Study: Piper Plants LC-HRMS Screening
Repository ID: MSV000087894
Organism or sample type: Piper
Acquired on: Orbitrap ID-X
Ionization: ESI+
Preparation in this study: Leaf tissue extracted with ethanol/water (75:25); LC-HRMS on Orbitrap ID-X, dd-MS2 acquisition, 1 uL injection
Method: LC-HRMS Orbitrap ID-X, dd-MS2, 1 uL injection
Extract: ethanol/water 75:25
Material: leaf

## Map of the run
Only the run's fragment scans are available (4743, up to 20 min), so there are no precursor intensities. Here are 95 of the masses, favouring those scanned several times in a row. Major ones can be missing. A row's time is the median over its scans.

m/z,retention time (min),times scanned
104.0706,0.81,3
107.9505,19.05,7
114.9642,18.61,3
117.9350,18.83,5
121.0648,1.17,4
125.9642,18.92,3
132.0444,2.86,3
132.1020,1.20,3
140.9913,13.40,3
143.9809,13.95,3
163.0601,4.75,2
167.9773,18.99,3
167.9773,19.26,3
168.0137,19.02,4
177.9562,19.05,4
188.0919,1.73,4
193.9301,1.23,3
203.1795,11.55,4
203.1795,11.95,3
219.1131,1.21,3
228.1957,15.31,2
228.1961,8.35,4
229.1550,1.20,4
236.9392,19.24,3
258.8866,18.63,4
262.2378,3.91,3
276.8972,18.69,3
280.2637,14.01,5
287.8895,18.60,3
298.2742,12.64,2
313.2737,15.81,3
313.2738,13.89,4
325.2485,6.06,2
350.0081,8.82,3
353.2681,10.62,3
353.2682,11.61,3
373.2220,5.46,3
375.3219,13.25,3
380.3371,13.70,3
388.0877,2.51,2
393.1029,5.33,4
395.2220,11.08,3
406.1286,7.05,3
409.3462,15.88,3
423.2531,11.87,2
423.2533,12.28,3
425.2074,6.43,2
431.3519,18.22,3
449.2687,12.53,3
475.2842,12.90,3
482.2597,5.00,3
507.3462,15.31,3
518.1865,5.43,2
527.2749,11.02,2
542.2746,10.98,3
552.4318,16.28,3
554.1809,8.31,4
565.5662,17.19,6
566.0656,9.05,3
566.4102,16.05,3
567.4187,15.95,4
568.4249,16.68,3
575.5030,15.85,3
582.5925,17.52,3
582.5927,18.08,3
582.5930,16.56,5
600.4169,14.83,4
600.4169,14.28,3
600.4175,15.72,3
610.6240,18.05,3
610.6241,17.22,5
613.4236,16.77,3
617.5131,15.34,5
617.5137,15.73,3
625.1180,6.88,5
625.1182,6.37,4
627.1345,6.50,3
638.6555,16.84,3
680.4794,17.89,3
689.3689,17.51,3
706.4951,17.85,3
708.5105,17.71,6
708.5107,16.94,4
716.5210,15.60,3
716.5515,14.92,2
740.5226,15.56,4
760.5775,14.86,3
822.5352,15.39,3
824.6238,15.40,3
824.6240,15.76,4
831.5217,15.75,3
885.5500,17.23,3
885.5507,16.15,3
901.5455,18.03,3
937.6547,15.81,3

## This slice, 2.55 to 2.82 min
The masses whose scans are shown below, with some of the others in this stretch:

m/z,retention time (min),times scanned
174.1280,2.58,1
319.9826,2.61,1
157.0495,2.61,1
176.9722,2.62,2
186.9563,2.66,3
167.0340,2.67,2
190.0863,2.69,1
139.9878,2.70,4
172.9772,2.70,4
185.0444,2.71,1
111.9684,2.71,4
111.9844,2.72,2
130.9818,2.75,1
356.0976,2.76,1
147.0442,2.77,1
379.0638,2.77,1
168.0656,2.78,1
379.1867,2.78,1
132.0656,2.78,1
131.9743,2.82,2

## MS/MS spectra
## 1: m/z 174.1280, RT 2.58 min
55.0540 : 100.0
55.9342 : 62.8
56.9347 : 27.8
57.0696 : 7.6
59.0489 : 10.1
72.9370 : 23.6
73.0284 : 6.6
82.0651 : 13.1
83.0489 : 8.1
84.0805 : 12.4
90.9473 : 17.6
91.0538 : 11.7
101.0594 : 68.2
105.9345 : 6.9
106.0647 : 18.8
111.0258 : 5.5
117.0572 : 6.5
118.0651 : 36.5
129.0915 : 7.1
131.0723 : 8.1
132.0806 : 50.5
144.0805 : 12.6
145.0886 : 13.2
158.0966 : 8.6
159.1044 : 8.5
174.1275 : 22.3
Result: Ion C12H16N+, likely [M+H]+ of C12H15N; structure open.
Candidates for C12H15N [M+H]+, with the chance of each: 0.26 2,2,4-Trimethyl-1,2-dihydroquinoline, CC1=CC(C)(C)Nc2ccccc21 | 0.74 other
Fragment ions: 55.0540 C4H7+ | 57.0696 C4H9+ | 82.0651 C5H8N+ (loss of C7H8) | 84.0805 C5H10N+ (loss of C7H6) | 91.0538 C7H7+ (loss of C5H9N) | 106.0647 C7H8N+ (loss of C5H8) | 118.0651 C8H8N+ (loss of C4H8) | 132.0806 C9H10N+ (loss of C3H6) | 144.0805 C10H10N+ (loss of C2H6) | 145.0886 C10H11N+• | 158.0966 C11H12N+ (loss of CH4) | 174.1275 C12H16N+ precursor

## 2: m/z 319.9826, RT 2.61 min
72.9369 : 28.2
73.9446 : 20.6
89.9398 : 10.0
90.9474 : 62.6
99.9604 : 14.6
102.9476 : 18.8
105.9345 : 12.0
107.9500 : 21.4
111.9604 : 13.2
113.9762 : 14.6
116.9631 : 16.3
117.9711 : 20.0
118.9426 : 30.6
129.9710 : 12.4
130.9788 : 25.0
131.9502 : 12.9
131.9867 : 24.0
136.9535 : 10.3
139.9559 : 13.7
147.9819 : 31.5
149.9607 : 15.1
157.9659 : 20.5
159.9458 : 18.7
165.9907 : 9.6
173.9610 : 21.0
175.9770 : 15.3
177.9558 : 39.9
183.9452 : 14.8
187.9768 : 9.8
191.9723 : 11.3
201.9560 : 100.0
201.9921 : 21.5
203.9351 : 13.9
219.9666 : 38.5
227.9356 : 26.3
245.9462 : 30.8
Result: Likely inorganic or metal-containing ion.

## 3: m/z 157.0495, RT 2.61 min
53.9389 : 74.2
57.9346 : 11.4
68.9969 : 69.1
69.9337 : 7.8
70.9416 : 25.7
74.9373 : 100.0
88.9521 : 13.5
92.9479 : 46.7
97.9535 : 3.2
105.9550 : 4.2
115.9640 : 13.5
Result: Likely inorganic or metal-containing ion.

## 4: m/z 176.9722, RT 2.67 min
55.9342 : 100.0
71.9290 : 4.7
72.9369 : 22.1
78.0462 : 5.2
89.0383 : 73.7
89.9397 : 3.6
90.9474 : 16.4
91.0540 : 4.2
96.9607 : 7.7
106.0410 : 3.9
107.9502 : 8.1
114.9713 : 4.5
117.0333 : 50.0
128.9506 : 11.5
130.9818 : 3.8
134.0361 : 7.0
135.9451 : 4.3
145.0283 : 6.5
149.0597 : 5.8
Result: Likely inorganic or metal-containing ion.

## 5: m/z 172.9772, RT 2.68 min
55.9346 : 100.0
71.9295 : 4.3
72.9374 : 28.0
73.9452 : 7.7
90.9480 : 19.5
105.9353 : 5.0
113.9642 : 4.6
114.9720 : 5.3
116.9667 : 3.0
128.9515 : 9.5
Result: Likely inorganic or metal-containing ion.

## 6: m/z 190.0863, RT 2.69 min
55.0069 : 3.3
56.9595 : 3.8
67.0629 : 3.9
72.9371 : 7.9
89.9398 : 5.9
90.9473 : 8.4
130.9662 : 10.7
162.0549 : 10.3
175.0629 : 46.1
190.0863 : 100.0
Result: Ion C11H12NO2+, likely [M+H]+ of C11H11NO2; structure open.
Fragment ions: 162.0549 C9H8NO2+ (loss of C2H4) | 175.0629 C10H9NO2+• | 190.0863 C11H12NO2+ precursor

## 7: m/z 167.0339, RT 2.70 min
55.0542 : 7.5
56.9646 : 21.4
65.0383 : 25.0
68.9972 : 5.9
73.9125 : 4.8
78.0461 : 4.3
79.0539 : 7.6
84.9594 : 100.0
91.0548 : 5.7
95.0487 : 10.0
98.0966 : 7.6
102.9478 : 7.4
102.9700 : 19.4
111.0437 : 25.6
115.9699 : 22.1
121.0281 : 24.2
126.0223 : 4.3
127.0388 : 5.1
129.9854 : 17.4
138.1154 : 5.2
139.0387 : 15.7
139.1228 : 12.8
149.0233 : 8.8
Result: Ion C8H7O4+, likely [M+H]+ of C8H6O4; structure open. Some main peaks are unassigned, so the spectrum may be mixed.

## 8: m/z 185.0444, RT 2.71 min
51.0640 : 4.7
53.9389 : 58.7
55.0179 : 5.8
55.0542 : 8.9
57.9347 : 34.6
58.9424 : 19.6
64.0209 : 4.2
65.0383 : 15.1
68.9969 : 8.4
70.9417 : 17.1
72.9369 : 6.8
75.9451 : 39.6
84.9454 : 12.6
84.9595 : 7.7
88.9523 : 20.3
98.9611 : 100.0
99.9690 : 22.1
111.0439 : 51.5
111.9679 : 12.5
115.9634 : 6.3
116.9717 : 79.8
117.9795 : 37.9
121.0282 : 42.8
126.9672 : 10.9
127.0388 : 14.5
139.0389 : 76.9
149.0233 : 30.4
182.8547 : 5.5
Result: Ion C8H9O5+, likely [M+H]+ of C8H8O5; structure open. Some main peaks are unassigned, so the spectrum may be mixed.

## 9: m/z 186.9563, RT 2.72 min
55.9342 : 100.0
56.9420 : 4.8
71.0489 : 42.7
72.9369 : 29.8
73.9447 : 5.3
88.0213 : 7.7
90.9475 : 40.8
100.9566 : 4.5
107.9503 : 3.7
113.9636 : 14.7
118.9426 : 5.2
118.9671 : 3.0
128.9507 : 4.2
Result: Likely inorganic or metal-containing ion.

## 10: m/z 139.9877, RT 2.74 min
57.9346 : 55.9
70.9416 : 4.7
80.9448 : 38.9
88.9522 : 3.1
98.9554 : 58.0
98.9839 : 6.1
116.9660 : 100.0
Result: Likely inorganic or metal-containing ion.

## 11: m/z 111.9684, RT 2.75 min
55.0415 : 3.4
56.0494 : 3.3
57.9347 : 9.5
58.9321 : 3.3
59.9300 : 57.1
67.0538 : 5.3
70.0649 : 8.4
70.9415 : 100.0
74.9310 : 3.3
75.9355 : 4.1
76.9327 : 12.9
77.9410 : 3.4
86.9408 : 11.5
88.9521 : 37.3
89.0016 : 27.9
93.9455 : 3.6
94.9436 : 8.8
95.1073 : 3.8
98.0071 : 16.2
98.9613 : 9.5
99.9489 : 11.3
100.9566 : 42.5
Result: Likely inorganic or metal-containing ion.

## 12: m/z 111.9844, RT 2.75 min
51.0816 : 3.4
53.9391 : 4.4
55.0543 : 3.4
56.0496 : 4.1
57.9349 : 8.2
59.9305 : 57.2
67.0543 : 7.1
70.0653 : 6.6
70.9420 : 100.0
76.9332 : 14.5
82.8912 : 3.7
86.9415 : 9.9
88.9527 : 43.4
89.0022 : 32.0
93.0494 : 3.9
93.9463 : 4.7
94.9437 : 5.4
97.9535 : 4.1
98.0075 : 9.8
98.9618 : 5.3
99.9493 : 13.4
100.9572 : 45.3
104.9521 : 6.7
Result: Likely inorganic or metal-containing ion.

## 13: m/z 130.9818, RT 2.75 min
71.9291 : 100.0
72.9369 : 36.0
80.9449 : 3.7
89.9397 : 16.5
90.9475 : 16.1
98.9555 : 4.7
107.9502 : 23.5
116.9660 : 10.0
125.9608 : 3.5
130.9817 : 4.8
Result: Likely inorganic or metal-containing ion.

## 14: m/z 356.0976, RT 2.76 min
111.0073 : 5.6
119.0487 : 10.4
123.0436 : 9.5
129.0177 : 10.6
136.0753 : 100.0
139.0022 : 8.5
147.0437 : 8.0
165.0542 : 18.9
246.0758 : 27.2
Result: Composition C15H18NO9+; not identified further. Class: Carboxylic acids and derivatives.
Fragment ions: 111.0073 C5H3O3+ | 119.0487 C8H7O+ | 123.0436 C7H7O2+ | 129.0177 C5H5O4+ | 136.0753 C8H10NO+ | 147.0437 C9H7O2+ | 165.0542 C9H9O3+ | 246.0758 C13H12NO4+

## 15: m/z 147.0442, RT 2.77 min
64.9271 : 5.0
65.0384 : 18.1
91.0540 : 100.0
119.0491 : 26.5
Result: Composition C9H7O2+; not identified further.
Fragment ions: 65.0384 C5H5+ (loss of C4H2O2) | 91.0540 C7H7+ (loss of C2O2) | 119.0491 C8H7O+ (loss of CO)

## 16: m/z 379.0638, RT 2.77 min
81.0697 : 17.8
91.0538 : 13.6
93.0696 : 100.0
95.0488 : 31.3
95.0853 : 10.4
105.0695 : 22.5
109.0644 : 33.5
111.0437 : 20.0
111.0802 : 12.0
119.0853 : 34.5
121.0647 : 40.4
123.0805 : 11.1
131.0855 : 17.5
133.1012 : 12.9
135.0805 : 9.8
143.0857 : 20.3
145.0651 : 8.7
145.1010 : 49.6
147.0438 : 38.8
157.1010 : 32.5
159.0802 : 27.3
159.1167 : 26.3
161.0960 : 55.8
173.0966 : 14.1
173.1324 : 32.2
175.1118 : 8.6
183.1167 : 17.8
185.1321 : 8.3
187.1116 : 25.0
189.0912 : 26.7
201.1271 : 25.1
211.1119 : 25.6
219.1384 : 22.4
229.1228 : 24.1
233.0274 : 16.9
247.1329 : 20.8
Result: [M+Na]+ of C15H16O10, probably pentamethyl cyclopenta-1,3-diene-1,2,3,4,5-pentacarboxylate, COC(=O)C1=C(C(=O)OC)C(C(=O)OC)C(C(=O)OC)=C1C(=O)OC.
Candidates for C15H16O10 [M+Na]+, with the chance of each: 0.71 pentamethyl cyclopenta-1,3-diene-1,2,3,4,5-pentacarboxylate, COC(=O)C1=C(C(=O)OC)C(C(=O)OC)C(C(=O)OC)=C1C(=O)OC | 0.29 other
Fragment ions: 81.0697 C6H9+ | 91.0538 C7H7+ | 93.0696 C7H9+ | 95.0488 C6H7O+ | 95.0853 C7H11+ | 105.0695 C8H9+ | 109.0644 C7H9O+ | 111.0437 C6H7O2+ | 111.0802 C7H11O+ | 119.0853 C9H11+ | 121.0647 C8H9O+ | 123.0805 C8H11O+ | 131.0855 C10H11+ | 133.1012 C10H13+ | 135.0805 C9H11O+ | 143.0857 C11H11+ | 145.0651 C10H9O+ | 145.1010 C11H13+ | 147.0438 C9H7O2+ | 159.0802 C11H11O+ | 161.0960 C11H13O+ | 173.0966 C12H13O+ | 189.0912 C12H13O2+ | 233.0274 C6H10NaO8+

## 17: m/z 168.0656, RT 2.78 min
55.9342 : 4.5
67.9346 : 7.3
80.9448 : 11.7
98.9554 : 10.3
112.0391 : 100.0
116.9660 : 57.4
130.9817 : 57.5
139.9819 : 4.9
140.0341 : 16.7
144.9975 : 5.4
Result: Ion formula probably C8H10NO3+. Some main peaks are unassigned, so the spectrum may be mixed.

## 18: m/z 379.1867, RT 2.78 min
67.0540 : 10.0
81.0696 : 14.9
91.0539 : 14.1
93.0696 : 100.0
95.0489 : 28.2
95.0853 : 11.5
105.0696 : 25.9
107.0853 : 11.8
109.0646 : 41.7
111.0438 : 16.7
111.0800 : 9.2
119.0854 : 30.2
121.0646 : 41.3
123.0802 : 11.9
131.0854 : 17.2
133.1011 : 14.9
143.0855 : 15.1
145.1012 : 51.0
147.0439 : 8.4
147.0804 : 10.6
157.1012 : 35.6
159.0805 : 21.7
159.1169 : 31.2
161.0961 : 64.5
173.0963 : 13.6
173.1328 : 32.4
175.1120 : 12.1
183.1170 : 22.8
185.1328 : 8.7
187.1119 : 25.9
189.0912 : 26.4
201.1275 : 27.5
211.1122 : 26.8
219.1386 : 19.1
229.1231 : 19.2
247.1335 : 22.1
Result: By mass alone: 173.1328 C13H17+, 159.1169 C12H15+, 157.1012 C12H13+, 145.1012 C11H13+, 143.0855 C11H11+, 133.1011 C10H13+, 131.0854 C10H11+, 123.0802 C8H11O+, 121.0646 C8H9O+, 119.0854 C9H11+, 111.0800 C7H11O+, 111.0438 C6H7O2+, 109.0646 C7H9O+, 107.0853 C8H11+, 105.0696 C8H9+, 95.0853 C7H11+, 95.0489 C6H7O+, 93.0696 C7H9+, 91.0539 C7H7+, 81.0696 C6H9+, 67.0540 C5H7+. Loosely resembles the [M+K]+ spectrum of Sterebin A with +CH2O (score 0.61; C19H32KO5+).

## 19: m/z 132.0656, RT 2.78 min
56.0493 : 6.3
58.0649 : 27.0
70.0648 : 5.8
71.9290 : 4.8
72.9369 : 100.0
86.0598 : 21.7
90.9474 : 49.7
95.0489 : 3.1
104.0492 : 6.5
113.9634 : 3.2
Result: Ion C5H10NO3+, likely [M+H]+ of C5H9NO3; structure open. Some main peaks are unassigned, so the spectrum may be mixed.

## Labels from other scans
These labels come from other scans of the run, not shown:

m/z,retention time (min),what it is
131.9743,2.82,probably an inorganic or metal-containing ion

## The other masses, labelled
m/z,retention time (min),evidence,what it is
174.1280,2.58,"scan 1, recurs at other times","probably C12H15N [M+H]+ (perhaps background, or a peak's tail)"
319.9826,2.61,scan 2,probably an inorganic or metal-containing ion
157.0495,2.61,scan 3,probably an inorganic or metal-containing ion
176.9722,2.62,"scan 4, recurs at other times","probably an inorganic or metal-containing ion (perhaps background, or a peak's tail)"
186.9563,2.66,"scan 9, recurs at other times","probably an inorganic or metal-containing ion (perhaps background, or a peak's tail)"
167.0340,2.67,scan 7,probably C8H6O4 [M+H]+ (the spectrum may be mixed)
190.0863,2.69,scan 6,probably C11H11NO2 [M+H]+
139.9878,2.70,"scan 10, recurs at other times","probably an inorganic or metal-containing ion (perhaps background, or a peak's tail)"
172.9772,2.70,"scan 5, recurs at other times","probably an inorganic or metal-containing ion (perhaps background, or a peak's tail)"
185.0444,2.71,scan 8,probably C8H8O5 [M+H]+ (the spectrum may be mixed)
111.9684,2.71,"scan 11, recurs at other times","probably an inorganic or metal-containing ion (perhaps background, or a peak's tail)"
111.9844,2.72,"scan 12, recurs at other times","probably an inorganic or metal-containing ion (perhaps background, or a peak's tail)"
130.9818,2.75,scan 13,probably an inorganic or metal-containing ion
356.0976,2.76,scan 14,C15H18NO9+
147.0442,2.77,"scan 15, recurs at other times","C9H7O2+ (perhaps background, or a peak's tail)"
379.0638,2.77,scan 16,"likely pentamethyl cyclopenta-1,3-diene-1,2,3,4,5-pentacarboxylate, C15H16O10 [M+Na]+"
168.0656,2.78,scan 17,tentatively C8H10NO3+ (the spectrum may be mixed)
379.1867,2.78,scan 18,not assigned
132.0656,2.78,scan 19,probably C5H9NO3 [M+H]+ (the spectrum may be mixed)